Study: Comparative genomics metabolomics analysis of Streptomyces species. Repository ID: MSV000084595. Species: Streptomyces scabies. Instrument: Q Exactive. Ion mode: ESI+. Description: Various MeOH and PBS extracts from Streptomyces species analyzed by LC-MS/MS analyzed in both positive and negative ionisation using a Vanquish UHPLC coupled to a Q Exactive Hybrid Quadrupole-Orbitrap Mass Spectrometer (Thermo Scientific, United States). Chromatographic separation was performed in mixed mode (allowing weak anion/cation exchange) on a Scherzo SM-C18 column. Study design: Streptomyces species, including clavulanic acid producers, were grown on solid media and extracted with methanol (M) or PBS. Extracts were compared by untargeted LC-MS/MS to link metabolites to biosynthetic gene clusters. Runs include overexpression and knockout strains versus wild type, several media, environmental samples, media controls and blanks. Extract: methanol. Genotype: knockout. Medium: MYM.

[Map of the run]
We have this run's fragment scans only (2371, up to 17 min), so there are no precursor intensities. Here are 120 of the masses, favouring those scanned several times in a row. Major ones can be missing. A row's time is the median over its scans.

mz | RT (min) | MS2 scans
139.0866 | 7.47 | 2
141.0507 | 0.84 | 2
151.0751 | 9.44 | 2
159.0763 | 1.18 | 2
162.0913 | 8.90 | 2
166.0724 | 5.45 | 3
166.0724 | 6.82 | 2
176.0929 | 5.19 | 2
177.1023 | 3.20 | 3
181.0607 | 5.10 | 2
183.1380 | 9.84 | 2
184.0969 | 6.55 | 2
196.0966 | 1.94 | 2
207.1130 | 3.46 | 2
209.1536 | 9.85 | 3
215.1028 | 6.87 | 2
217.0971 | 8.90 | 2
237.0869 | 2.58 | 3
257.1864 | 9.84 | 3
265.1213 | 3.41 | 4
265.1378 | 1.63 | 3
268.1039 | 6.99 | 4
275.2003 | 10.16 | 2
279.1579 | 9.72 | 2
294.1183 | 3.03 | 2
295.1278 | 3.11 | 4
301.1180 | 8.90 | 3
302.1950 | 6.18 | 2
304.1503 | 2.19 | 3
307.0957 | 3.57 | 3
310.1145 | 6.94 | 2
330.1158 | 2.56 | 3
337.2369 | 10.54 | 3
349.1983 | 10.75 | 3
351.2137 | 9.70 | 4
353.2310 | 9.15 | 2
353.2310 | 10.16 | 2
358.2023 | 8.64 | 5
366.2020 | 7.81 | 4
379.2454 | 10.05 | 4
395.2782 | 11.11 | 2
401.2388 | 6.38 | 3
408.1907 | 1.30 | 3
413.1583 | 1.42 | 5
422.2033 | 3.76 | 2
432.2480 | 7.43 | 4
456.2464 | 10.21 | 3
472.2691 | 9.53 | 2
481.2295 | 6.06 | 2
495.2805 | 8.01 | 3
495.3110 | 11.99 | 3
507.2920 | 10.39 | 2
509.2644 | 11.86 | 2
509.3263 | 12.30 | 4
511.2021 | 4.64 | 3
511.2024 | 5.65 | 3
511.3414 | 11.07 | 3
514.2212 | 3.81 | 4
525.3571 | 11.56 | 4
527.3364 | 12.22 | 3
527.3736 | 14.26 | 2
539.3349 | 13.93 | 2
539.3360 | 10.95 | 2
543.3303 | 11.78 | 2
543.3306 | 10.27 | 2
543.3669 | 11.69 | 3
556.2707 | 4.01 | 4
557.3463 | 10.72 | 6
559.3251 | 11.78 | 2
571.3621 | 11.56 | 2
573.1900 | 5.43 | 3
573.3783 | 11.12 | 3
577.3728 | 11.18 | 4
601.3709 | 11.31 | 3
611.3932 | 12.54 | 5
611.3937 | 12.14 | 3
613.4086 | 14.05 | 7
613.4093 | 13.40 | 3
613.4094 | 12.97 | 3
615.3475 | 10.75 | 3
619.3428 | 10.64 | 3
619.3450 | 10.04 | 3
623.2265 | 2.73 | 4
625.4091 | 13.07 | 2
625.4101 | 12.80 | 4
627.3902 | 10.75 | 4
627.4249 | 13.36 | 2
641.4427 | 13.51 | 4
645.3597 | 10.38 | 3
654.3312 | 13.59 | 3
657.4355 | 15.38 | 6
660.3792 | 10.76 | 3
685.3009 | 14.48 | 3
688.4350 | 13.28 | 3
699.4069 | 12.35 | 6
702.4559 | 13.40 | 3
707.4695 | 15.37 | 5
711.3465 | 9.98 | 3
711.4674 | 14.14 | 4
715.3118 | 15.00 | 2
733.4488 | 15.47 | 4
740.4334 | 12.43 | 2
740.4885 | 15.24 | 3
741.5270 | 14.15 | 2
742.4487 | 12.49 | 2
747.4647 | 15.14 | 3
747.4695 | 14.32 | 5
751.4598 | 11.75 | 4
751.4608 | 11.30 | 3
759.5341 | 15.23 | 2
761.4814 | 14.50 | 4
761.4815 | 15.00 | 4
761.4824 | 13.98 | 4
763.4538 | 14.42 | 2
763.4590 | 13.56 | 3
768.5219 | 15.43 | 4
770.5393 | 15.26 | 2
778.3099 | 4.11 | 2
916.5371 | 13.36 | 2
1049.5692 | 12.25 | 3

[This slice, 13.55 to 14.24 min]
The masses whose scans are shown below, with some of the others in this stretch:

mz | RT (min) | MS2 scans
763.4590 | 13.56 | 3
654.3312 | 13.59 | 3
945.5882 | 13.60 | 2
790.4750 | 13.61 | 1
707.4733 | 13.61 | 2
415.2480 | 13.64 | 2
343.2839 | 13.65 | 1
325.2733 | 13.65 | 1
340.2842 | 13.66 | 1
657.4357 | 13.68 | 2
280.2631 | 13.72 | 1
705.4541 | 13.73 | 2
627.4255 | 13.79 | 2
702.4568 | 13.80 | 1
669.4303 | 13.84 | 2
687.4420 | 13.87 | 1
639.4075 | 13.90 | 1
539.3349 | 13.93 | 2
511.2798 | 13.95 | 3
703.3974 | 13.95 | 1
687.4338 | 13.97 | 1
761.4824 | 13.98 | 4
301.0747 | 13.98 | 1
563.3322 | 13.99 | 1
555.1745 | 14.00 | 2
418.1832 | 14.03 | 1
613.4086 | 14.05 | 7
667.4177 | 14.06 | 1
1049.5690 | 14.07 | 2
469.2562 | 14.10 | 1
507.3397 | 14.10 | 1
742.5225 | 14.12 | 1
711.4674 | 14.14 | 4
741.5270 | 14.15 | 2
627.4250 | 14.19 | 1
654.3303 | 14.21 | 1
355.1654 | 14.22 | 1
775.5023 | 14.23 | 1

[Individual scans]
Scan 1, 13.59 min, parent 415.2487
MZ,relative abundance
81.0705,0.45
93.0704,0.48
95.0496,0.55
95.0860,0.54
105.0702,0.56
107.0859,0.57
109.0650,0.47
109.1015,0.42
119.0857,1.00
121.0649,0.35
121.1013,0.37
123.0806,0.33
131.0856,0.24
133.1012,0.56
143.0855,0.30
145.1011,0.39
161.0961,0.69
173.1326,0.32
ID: Ion formula C25H35O5+; adduct and structure open. Confidence 0.98.
Assigned peaks:
173.1326 C13H17+
161.0961 C11H13O+
145.1011 C11H13+
143.0855 C11H11+
133.1012 C10H13+
131.0856 C10H11+
123.0806 C8H11O+
121.1013 C9H13+
121.0649 C8H9O+
119.0857 C9H11+
109.1015 C8H13+
109.0650 C7H9O+
107.0859 C8H11+
105.0702 C8H9+
95.0860 C7H11+
95.0496 C6H7O+
93.0704 C7H9+
81.0705 C6H9+

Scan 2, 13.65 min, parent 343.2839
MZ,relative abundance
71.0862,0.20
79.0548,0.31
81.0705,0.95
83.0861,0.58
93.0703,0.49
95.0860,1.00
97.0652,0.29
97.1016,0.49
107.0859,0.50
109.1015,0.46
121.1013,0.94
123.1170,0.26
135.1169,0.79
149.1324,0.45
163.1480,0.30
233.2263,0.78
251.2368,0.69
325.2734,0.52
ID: [M+H]+ of MG 17:1, C20H38O4. Confidence 0.96.
Assigned peaks:
325.2734 C20H37O3+ (loss of H2O)
251.2368 C17H31O+ (loss of C3H8O3)
233.2263 C17H29+
163.1480 C12H19+
149.1324 C11H17+
135.1169 C10H15+
123.1170 C9H15+
121.1013 C9H13+
109.1015 C8H13+
107.0859 C8H11+
97.1016 C7H13+
97.0652 C6H9O+
95.0860 C7H11+
93.0703 C7H9+
83.0861 C6H11+
81.0705 C6H9+
79.0548 C6H7+
71.0862 C5H11+

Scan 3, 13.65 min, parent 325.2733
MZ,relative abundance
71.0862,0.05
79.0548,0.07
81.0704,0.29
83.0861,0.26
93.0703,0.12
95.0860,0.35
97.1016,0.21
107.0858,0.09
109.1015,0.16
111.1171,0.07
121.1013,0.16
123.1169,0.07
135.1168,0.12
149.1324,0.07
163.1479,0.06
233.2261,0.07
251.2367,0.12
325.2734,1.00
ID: Appears at about the same time as scan 2, and the two masses fit one molecule, C20H38O4, as [M+H]+ there and [M+H-H2O]+ here. That would make the ion C20H37O3+.
Assigned peaks:
325.2734 C20H37O3+ precursor
251.2367 C17H31O+ (loss of C3H6O2)
233.2261 C17H29+ (loss of C3H8O3)
163.1479 C12H19+ (loss of C8H18O3)
149.1324 C11H17+ (loss of C9H20O3)
135.1168 C10H15+ (loss of C10H22O3)
123.1169 C9H15+
121.1013 C9H13+
111.1171 C8H15+
109.1015 C8H13+
107.0858 C8H11+
97.1016 C7H13+
95.0860 C7H11+
93.0703 C7H9+
83.0861 C6H11+
81.0704 C6H9+
79.0548 C6H7+
71.0862 C5H11+

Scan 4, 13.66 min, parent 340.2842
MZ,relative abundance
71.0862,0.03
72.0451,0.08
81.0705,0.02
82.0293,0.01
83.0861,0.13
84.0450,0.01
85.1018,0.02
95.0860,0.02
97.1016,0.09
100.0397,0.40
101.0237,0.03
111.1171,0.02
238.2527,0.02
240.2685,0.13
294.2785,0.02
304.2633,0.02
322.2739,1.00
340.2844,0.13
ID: C20H38NO3+; most likely C20H37NO3 as [M+H]+. No structure assigned. Confidence 0.89. Likely class: Fatty Acyls.
Chance of each structure for C20H37NO3 [M+H]+:
CCCCCCC=CCCCCCCCCNC(=O)CCC(=O)O (in silico) (20%)
not listed (80%)
Assigned peaks:
340.2844 C20H38NO3+ precursor
322.2739 C20H36NO2+ (loss of H2O)
240.2685 C16H34N+ (loss of C4H4O3)
100.0397 C4H6NO2+
97.1016 C7H13+
83.0861 C6H11+
72.0451 C3H6NO+

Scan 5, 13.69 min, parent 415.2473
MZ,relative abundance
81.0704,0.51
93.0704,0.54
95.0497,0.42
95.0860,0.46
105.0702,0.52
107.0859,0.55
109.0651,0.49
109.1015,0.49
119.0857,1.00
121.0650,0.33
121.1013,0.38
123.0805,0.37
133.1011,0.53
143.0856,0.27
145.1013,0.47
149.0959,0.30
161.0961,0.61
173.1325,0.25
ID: Ion formula C25H35O5+; adduct and structure open. Confidence 0.98.
Assigned peaks:
173.1325 C13H17+
161.0961 C11H13O+
149.0959 C10H13O+
145.1013 C11H13+
143.0856 C11H11+
133.1011 C10H13+
123.0805 C8H11O+
121.1013 C9H13+
121.0650 C8H9O+
119.0857 C9H11+
109.1015 C8H13+
109.0651 C7H9O+
107.0859 C8H11+
105.0702 C8H9+
95.0860 C7H11+
95.0497 C6H7O+
93.0704 C7H9+
81.0704 C6H9+

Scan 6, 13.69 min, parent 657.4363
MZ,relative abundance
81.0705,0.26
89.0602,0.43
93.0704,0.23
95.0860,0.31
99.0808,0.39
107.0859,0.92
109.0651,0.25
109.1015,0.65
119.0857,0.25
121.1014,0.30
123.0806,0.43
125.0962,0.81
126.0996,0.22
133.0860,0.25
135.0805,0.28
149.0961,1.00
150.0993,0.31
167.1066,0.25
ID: [M+H]+ of C39H60O8; a weak lead is C=CC=CCCC1OC2CCC3(C)OC4C(O)CC5(C)OC(CCC=C(C)C(C)=CC=O)C(C)CC5OC4CC3OC2CCC1(C)O or something close to it. Confidence 0.51.
Chance of each structure for C39H60O8 [M+H]+:
C=CC=CCCC1OC2CCC3(C)OC4C(O)CC5(C)OC(CCC=C(C)C(C)=CC=O)C(C)CC5OC4CC3OC2CCC1(C)O (29%)
C=CC=CCCC1CC(C)(O)CC2OC3CC4OC5CC(C)C(CCC=C(C)C(C)=CC=O)OC5(C)CC(O)C4OC3(C)CCC2O1 (9%)
not listed (62%)
Assigned peaks:
167.1066 C10H15O2+
149.0961 C10H13O+
135.0805 C9H11O+
125.0962 C8H13O+
123.0806 C8H11O+
121.1014 C9H13+
119.0857 C9H11+
109.1015 C8H13+
109.0651 C7H9O+
107.0859 C8H11+
99.0808 C6H11O+
95.0860 C7H11+
93.0704 C7H9+
81.0705 C6H9+

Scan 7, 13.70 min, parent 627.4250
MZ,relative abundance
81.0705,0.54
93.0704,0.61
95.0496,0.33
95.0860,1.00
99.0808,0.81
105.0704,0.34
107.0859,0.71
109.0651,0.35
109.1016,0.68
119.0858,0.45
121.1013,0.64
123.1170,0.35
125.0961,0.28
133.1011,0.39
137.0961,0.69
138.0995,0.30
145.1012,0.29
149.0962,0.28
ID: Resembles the [M+H]+ spectrum of carbenoxolone (CC1(C(=O)O)CCC2(C)CCC3(C)C(=CC(=O)C4C5(C)CCC(OC(=O)CCC(=O)O)C(C)(C)C5CCC43C)C2C1, m/z 571.3629); the precursor differs by +C4H8. That gives C38H58O7 ([M+H]+). Treat the relationship as a lead only.
Assigned peaks:
149.0962 C10H13O+
145.1012 C11H13+
133.1011 C10H13+
123.1170 C9H15+
121.1013 C9H13+
119.0858 C9H11+
109.1016 C8H13+
109.0651 C7H9O+
107.0859 C8H11+
105.0704 C8H9+
95.0860 C7H11+
95.0496 C6H7O+
93.0704 C7H9+
81.0705 C6H9+

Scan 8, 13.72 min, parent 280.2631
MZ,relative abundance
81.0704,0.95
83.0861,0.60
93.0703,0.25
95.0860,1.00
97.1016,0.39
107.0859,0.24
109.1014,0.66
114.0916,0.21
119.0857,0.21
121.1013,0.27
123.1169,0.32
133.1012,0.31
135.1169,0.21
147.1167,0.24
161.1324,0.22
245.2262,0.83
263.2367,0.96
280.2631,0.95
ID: Ion formula C18H34NO+; adduct and structure open. Confidence 0.99. Likely class: Fatty Acyls.
Assigned peaks:
280.2631 C18H34NO+ precursor
263.2367 C18H31O+ (loss of NH3)
245.2262 C18H29+ (loss of H2O + NH3)
147.1167 C11H15+
135.1169 C10H15+ (loss of C8H19NO)
133.1012 C10H13+
123.1169 C9H15+ (loss of C9H19NO)
121.1013 C9H13+ (loss of C9H21NO)
119.0857 C9H11+
114.0916 C6H12NO+ (loss of C12H22)
109.1014 C8H13+ (loss of C10H21NO)
107.0859 C8H11+ (loss of C10H23NO)
97.1016 C7H13+ (loss of C11H21NO)
95.0860 C7H11+ (loss of C11H23NO)
93.0703 C7H9+ (loss of C11H25NO)
83.0861 C6H11+ (loss of C12H23NO)
81.0704 C6H9+ (loss of C12H25NO)

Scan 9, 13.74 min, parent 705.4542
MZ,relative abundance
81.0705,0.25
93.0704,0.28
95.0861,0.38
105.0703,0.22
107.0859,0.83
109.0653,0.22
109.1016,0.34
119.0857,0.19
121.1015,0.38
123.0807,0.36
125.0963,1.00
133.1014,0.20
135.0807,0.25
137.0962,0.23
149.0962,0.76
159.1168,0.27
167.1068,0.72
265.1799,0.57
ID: Tentative composition C40H65O10+. Confidence 0.61.
Assigned peaks:
265.1799 C16H25O3+
167.1068 C10H15O2+
159.1168 C12H15+
149.0962 C10H13O+
137.0962 C9H13O+
135.0807 C9H11O+
133.1014 C10H13+
125.0963 C8H13O+
123.0807 C8H11O+
121.1015 C9H13+
119.0857 C9H11+
109.1016 C8H13+
109.0653 C7H9O+
107.0859 C8H11+
105.0703 C8H9+
95.0861 C7H11+
93.0704 C7H9+
81.0705 C6H9+

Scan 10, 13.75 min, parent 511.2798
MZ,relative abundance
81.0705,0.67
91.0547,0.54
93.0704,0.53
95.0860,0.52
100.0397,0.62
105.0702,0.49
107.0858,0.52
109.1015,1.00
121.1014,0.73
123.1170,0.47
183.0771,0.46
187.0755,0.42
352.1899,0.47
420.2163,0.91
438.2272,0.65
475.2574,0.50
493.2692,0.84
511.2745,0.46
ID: C29H39N2O6+; most likely C29H38N2O6 as [M+H]+. No structure assigned. Confidence 0.92.
Assigned peaks:
493.2692 C29H37N2O5+ (loss of H2O)
438.2272 C26H32NO5+ (loss of C3H7NO)
420.2163 C26H30NO4+ (loss of C3H9NO2)
352.1899 C19H28O6+•
187.0755 C12H11O2+
183.0771 C8H11N2O3+
123.1170 C9H15+
121.1014 C9H13+
109.1015 C8H13+
107.0858 C8H11+
105.0702 C8H9+
100.0397 C4H6NO2+
95.0860 C7H11+
93.0704 C7H9+
91.0547 C7H7+
81.0705 C6H9+

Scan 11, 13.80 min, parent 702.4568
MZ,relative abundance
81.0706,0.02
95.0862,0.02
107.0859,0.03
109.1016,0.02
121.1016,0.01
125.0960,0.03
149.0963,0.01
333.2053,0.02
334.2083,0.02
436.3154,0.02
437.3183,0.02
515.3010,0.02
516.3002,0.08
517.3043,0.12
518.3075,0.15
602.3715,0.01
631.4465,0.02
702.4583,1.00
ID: Small ions: 149.0963 C10H13O+, 125.0960 C8H13O+, 121.1016 C9H13+, 109.1016 C8H13+, 107.0859 C8H11+, 95.0862 C7H11+.

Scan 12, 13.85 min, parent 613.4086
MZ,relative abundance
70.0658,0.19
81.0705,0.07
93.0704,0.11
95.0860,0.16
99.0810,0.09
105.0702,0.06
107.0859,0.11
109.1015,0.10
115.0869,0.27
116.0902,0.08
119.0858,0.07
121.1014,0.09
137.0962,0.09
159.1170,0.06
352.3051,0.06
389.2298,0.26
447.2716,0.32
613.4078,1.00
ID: Small ions: 159.1170 C12H15+, 137.0962 C9H13O+, 121.1014 C9H13+, 119.0858 C9H11+, 115.0869 C5H11N2O+, 109.1015 C8H13+, 107.0859 C8H11+, 105.0702 C8H9+, 99.0810 C6H11O+, 95.0860 C7H11+, 93.0704 C7H9+, 81.0705 C6H9+, 70.0658 C4H8N+.

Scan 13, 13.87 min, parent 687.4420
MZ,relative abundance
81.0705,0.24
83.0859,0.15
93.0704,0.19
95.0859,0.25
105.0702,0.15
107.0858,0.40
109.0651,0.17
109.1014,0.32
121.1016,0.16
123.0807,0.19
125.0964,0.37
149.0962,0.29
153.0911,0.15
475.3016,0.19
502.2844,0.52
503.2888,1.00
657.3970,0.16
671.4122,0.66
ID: Small ions: 149.0962 C10H13O+, 125.0964 C8H13O+, 123.0807 C8H11O+, 121.1016 C9H13+, 109.1014 C8H13+, 109.0651 C7H9O+, 107.0858 C8H11+, 105.0702 C8H9+, 95.0859 C7H11+, 93.0704 C7H9+, 83.0859 C6H11+, 81.0705 C6H9+.

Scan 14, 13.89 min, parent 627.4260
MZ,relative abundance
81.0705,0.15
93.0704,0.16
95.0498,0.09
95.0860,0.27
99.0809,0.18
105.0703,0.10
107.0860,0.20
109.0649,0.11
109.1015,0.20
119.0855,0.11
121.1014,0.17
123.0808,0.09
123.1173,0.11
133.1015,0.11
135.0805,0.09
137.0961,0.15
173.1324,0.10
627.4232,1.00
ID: Candidate ion formulas, none certain: C38H59O7+, score 0.79. If right, neutral C38H58O7, [M+H]+. Under C38H59O7+: fragments: 173.1324 C13H17+, 137.0961 C9H13O+, 135.0805 C9H11O+, 133.1015 C10H13+, 123.1173 C9H15+, 123.0808 C8H11O+, 121.1014 C9H13+, 119.0855 C9H11+, 109.1015 C8H13+, 109.0649 C7H9O+, 107.0860 C8H11+, 105.0703 C8H9+, 99.0809 C6H11O+, 95.0860 C7H11+, 95.0498 C6H7O+, 93.0704 C7H9+, 81.0705 C6H9+.

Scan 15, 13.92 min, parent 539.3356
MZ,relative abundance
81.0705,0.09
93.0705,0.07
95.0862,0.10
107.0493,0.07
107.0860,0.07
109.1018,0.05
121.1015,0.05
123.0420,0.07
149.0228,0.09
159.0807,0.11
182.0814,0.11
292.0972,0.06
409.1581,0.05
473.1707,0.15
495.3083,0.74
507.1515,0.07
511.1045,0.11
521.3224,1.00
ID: Small ions: 109.1018 C8H13+, 107.0860 C8H11+, 107.0493 C7H7O+, 95.0862 C7H11+, 93.0705 C7H9+, 81.0705 C6H9+.

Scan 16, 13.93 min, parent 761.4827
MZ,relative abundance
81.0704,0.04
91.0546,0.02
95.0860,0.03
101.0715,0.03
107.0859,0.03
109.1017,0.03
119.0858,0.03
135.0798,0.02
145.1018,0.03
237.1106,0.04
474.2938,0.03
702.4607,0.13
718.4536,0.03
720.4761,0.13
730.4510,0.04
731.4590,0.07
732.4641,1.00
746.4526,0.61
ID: Tentative composition C41H70NaO11+. A better scan would help confirm this. Some main peaks are unassigned, so the spectrum may be mixed.

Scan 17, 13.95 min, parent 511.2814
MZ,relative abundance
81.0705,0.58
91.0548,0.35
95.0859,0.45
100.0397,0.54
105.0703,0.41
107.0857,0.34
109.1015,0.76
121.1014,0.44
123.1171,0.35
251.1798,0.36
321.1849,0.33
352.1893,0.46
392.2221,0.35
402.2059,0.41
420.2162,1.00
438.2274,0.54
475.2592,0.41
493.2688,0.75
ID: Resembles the [M+H]+ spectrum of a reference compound (CC(=O)C1C(C)CC2C1C=CC1C3CC=CC(=O)NCCC(O)c4[nH]c(O)c(c4O)C(=O)C=CC3CC12, m/z 509.2646); the precursor differs by +H2. So [M+H]+ of C29H38N2O6. The link is tentative.
Assigned peaks:
493.2688 C29H37N2O5+ (loss of H2O)
475.2592 C29H35N2O4+ (loss of 2 H2O)
438.2274 C26H32NO5+ (loss of C3H7NO)
420.2162 C26H30NO4+ (loss of C3H9NO2)
402.2059 C26H28NO3+
392.2221 C25H30NO3+ (loss of C4H9NO3)
251.1798 C19H23+
123.1171 C9H15+
121.1014 C9H13+
109.1015 C8H13+
107.0857 C8H11+
105.0703 C8H9+
100.0397 C4H6NO2+
95.0859 C7H11+
91.0548 C7H7+
81.0705 C6H9+

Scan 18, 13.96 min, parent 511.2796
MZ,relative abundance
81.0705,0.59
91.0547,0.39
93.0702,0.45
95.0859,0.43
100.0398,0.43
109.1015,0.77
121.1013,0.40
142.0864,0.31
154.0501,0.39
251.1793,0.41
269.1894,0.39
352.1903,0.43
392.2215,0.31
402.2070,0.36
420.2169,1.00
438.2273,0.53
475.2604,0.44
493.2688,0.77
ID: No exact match. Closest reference: a known compound, CC(=O)C1C(C)CC2C1C=CC1C3CC=CC(=O)NCCC(O)c4[nH]c(O)c(c4O)C(=O)C=CC3CC12 ([M+H]+ 509.2646), shifted by +2.0157 (+H2). That gives C29H38N2O6 ([M+H]+). The formula is firmer than the structure.
Assigned peaks:
493.2688 C29H37N2O5+ (loss of H2O)
475.2604 C29H35N2O4+ (loss of 2 H2O)
438.2273 C26H32NO5+ (loss of C3H7NO)
420.2169 C26H30NO4+ (loss of C3H9NO2)
402.2070 C26H28NO3+
392.2215 C25H30NO3+ (loss of C4H9NO3)
251.1793 C19H23+
154.0501 C7H8NO3+
142.0864 C7H12NO2+
121.1013 C9H13+
109.1015 C8H13+
100.0398 C4H6NO2+
95.0859 C7H11+
93.0702 C7H9+
91.0547 C7H7+
81.0705 C6H9+

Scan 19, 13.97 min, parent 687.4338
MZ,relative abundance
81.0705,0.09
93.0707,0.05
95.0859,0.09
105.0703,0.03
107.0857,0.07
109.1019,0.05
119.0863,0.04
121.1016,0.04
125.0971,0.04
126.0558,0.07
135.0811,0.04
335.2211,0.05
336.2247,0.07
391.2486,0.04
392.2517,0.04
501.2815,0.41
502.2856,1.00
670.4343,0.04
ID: Small ions: 126.0558 C6H8NO2+, 107.0857 C8H11+, 95.0859 C7H11+, 81.0705 C6H9+.

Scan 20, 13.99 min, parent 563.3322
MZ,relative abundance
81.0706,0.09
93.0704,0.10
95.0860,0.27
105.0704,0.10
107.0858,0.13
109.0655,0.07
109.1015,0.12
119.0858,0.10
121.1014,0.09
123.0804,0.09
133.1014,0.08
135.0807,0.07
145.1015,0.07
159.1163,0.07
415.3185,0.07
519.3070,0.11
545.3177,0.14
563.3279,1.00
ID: Small ions: 145.1015 C11H13+, 135.0807 C9H11O+, 133.1014 C10H13+, 123.0804 C8H11O+, 121.1014 C9H13+, 119.0858 C9H11+, 109.1015 C8H13+, 109.0655 C7H9O+, 107.0858 C8H11+, 105.0704 C8H9+, 95.0860 C7H11+, 93.0704 C7H9+, 81.0706 C6H9+.

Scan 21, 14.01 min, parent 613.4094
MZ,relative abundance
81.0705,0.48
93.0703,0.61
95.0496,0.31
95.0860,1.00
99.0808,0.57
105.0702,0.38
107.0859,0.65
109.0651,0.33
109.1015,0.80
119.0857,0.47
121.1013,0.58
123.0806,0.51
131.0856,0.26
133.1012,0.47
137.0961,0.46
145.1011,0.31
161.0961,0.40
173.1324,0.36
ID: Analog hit: carbenoxolone | CC1(C(=O)O)CCC2(C)CCC3(C)C(=CC(=O)C4C5(C)CCC(OC(=O)CCC(=O)O)C(C)(C)C5CCC43C)C2C1 | [M+H]+ | delta +42.0470 | +C3H6. That gives C37H56O7 ([M+H]+). Treat the relationship as a lead only.
Assigned peaks:
173.1324 C13H17+
161.0961 C11H13O+
145.1011 C11H13+
137.0961 C9H13O+
133.1012 C10H13+
131.0856 C10H11+
123.0806 C8H11O+
121.1013 C9H13+
119.0857 C9H11+
109.1015 C8H13+
109.0651 C7H9O+
107.0859 C8H11+
105.0702 C8H9+
95.0860 C7H11+
95.0496 C6H7O+
93.0703 C7H9+
81.0705 C6H9+

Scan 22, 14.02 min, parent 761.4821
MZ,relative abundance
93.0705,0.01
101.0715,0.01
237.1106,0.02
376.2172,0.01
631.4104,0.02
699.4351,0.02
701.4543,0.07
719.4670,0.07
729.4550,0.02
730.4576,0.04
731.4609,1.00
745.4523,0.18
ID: Ion formula C41H70NaO11+; adduct and structure open. A better scan would help confirm this.

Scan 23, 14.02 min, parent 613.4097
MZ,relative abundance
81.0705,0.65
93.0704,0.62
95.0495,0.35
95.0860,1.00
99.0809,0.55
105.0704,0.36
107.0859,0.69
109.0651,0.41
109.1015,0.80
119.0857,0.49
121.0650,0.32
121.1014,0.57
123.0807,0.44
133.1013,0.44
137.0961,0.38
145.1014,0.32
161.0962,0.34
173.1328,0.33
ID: Ion formula C37H57O7+; adduct and structure open. Confidence 0.93.
Assigned peaks:
173.1328 C13H17+
161.0962 C11H13O+
145.1014 C11H13+
137.0961 C9H13O+
133.1013 C10H13+
123.0807 C8H11O+
121.1014 C9H13+
121.0650 C8H9O+
119.0857 C9H11+
109.1015 C8H13+
109.0651 C7H9O+
107.0859 C8H11+
105.0704 C8H9+
99.0809 C6H11O+
95.0860 C7H11+
95.0495 C6H7O+
93.0704 C7H9+
81.0705 C6H9+

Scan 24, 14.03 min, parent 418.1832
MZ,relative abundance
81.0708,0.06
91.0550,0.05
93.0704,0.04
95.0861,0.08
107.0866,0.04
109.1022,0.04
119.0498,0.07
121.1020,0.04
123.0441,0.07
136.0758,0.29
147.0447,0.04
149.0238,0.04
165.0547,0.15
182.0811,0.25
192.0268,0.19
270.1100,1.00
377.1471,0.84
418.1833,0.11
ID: Small ions: 136.0758 C8H10NO+, 123.0441 C7H7O2+, 95.0861 C7H11+.

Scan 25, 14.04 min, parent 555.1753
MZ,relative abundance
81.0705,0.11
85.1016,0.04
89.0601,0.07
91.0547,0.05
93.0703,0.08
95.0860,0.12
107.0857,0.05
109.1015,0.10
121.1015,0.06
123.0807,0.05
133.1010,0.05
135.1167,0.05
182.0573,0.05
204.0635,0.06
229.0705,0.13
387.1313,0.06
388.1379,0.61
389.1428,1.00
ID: Small ions: 133.1010 C10H13+, 123.0807 C8H11O+, 121.1015 C9H13+, 109.1015 C8H13+, 95.0860 C7H11+, 93.0703 C7H9+, 89.0601 C4H9O2+, 81.0705 C6H9+.

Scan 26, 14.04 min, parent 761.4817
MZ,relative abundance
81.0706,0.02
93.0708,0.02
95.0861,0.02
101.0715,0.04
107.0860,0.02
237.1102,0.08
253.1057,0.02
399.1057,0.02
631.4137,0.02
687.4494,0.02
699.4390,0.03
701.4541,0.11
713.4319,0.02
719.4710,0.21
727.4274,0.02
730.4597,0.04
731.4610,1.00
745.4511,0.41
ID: Ion formula C41H70NaO11+; adduct and structure open. A better scan would help confirm this.

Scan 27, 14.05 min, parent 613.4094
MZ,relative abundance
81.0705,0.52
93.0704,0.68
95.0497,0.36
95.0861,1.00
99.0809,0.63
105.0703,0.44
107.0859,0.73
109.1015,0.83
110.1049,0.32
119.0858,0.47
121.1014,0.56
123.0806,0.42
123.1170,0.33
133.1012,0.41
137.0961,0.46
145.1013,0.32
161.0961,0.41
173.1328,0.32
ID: Ion formula C37H57O7+; adduct and structure open. Confidence 0.93.
Assigned peaks:
173.1328 C13H17+
161.0961 C11H13O+
145.1013 C11H13+
137.0961 C9H13O+
133.1012 C10H13+
123.1170 C9H15+
123.0806 C8H11O+
121.1014 C9H13+
119.0858 C9H11+
109.1015 C8H13+
107.0859 C8H11+
105.0703 C8H9+
99.0809 C6H11O+
95.0861 C7H11+
95.0497 C6H7O+
93.0704 C7H9+
81.0705 C6H9+

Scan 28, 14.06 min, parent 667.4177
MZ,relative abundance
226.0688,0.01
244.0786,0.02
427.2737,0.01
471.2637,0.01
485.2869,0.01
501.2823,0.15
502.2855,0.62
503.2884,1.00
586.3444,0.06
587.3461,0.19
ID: Tentative composition C38H60NaO8+. A better scan would help confirm this. Some main peaks are unassigned, so the spectrum may be mixed.

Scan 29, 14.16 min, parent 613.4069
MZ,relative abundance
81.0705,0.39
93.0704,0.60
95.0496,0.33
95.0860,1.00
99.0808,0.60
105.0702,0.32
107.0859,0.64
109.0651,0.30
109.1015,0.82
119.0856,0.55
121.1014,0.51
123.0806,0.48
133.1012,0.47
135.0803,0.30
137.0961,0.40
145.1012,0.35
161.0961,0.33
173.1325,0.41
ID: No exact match. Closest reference: carbenoxolone, CC1(C(=O)O)CCC2(C)CCC3(C)C(=CC(=O)C4C5(C)CCC(OC(=O)CCC(=O)O)C(C)(C)C5CCC43C)C2C1 ([M+H]+ 571.3629), shifted by +42.0470 (+C3H6). Likely C37H56O7, observed as [M+H]+. Treat the relationship as a lead only.
Assigned peaks:
173.1325 C13H17+
161.0961 C11H13O+
145.1012 C11H13+
137.0961 C9H13O+
135.0803 C9H11O+
133.1012 C10H13+
123.0806 C8H11O+
121.1014 C9H13+
119.0856 C9H11+
109.1015 C8H13+
109.0651 C7H9O+
107.0859 C8H11+
105.0702 C8H9+
95.0860 C7H11+
95.0496 C6H7O+
93.0704 C7H9+
81.0705 C6H9+

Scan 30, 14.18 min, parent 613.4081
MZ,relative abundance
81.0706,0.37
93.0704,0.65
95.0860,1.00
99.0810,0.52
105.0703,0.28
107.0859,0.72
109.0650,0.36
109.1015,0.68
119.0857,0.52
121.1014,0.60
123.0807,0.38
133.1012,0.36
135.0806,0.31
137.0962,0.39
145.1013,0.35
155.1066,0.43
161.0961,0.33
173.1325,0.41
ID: Level 3: related to the [M+H]+ ion of carbenoxolone, CC1(C(=O)O)CCC2(C)CCC3(C)C(=CC(=O)C4C5(C)CCC(OC(=O)CCC(=O)O)C(C)(C)C5CCC43C)C2C1, with +C3H6 (+42.0470 Da). Formula C37H56O7, [M+H]+. The formula is firmer than the structure.
Assigned peaks:
173.1325 C13H17+
161.0961 C11H13O+
145.1013 C11H13+
137.0962 C9H13O+
135.0806 C9H11O+
133.1012 C10H13+
123.0807 C8H11O+
121.1014 C9H13+
119.0857 C9H11+
109.1015 C8H13+
109.0650 C7H9O+
107.0859 C8H11+
105.0703 C8H9+
95.0860 C7H11+
93.0704 C7H9+
81.0706 C6H9+

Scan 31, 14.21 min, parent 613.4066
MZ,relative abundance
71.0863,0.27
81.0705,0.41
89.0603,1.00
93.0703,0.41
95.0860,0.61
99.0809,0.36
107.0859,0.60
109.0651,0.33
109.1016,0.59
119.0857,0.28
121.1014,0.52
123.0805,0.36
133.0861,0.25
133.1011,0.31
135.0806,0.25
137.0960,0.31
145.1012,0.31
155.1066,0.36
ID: Ion formula C37H57O7+; adduct and structure open. Confidence 0.93.
Assigned peaks:
155.1066 C9H15O2+
145.1012 C11H13+
137.0960 C9H13O+
135.0806 C9H11O+
133.1011 C10H13+
123.0805 C8H11O+
121.1014 C9H13+
119.0857 C9H11+
109.1016 C8H13+
109.0651 C7H9O+
107.0859 C8H11+
99.0809 C6H11O+
95.0860 C7H11+
93.0703 C7H9+
81.0705 C6H9+
71.0863 C5H11+

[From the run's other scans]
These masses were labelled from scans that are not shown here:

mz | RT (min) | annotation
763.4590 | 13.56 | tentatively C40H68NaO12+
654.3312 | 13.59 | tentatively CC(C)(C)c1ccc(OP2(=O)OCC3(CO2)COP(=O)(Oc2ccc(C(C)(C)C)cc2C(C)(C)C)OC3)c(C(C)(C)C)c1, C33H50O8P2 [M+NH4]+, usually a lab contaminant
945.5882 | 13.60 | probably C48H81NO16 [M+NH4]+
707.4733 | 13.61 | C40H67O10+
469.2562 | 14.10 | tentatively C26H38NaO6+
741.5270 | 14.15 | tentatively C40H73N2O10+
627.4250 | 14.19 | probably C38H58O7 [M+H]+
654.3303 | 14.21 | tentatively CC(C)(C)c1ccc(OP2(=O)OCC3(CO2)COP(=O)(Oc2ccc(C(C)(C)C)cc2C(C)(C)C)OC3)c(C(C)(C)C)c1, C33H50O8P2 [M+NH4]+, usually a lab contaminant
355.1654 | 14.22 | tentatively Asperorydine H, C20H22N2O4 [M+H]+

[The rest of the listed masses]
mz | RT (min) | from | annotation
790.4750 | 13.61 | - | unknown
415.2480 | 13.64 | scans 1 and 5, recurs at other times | C25H35O5+ (perhaps background, or a peak's tail)
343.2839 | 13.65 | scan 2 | MG 17:1, C20H38O4 [M+H]+
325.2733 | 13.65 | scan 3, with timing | probably [M+H-H2O]+ of the molecule that gives 343.2839 (MG 17:1)
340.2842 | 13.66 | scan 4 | probably C20H37NO3 [M+H]+
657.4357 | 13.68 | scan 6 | tentatively C=CC=CCCC1OC2CCC3(C)OC4C(O)CC5(C)OC(CCC=C(C)C(C)=CC=O)C(C)CC5OC4CC3OC2CCC1(C)O or an isomer, C39H60O8 [M+H]+
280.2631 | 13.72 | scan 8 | C18H34NO+
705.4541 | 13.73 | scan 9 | tentatively C40H65O10+
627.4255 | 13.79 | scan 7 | probably C38H58O7 [M+H]+
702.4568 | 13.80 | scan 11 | unknown
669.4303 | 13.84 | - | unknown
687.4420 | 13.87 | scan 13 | unknown
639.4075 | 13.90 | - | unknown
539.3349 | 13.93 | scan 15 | unknown
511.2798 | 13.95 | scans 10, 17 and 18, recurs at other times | probably C29H38N2O6 [M+H]+ (perhaps background, or a peak's tail)
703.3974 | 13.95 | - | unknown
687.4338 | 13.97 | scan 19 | unknown
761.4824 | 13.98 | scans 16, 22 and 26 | tentatively C41H70NaO11+ (the spectrum may be mixed)
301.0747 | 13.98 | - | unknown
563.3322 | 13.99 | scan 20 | unknown
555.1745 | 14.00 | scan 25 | unknown
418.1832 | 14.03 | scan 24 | unknown
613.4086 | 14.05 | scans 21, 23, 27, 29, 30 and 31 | probably C37H56O7 [M+H]+
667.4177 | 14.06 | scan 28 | tentatively C38H60NaO8+ (the spectrum may be mixed)
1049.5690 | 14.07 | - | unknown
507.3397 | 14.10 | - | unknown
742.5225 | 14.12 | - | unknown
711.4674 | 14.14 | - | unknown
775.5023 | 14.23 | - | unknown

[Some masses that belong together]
- At 13.65 min, 2 masses probably come from one molecule, MG 17:1 (C20H38O4): 343.2839 [M+H]+ and 325.2733 [M+H-H2O]+.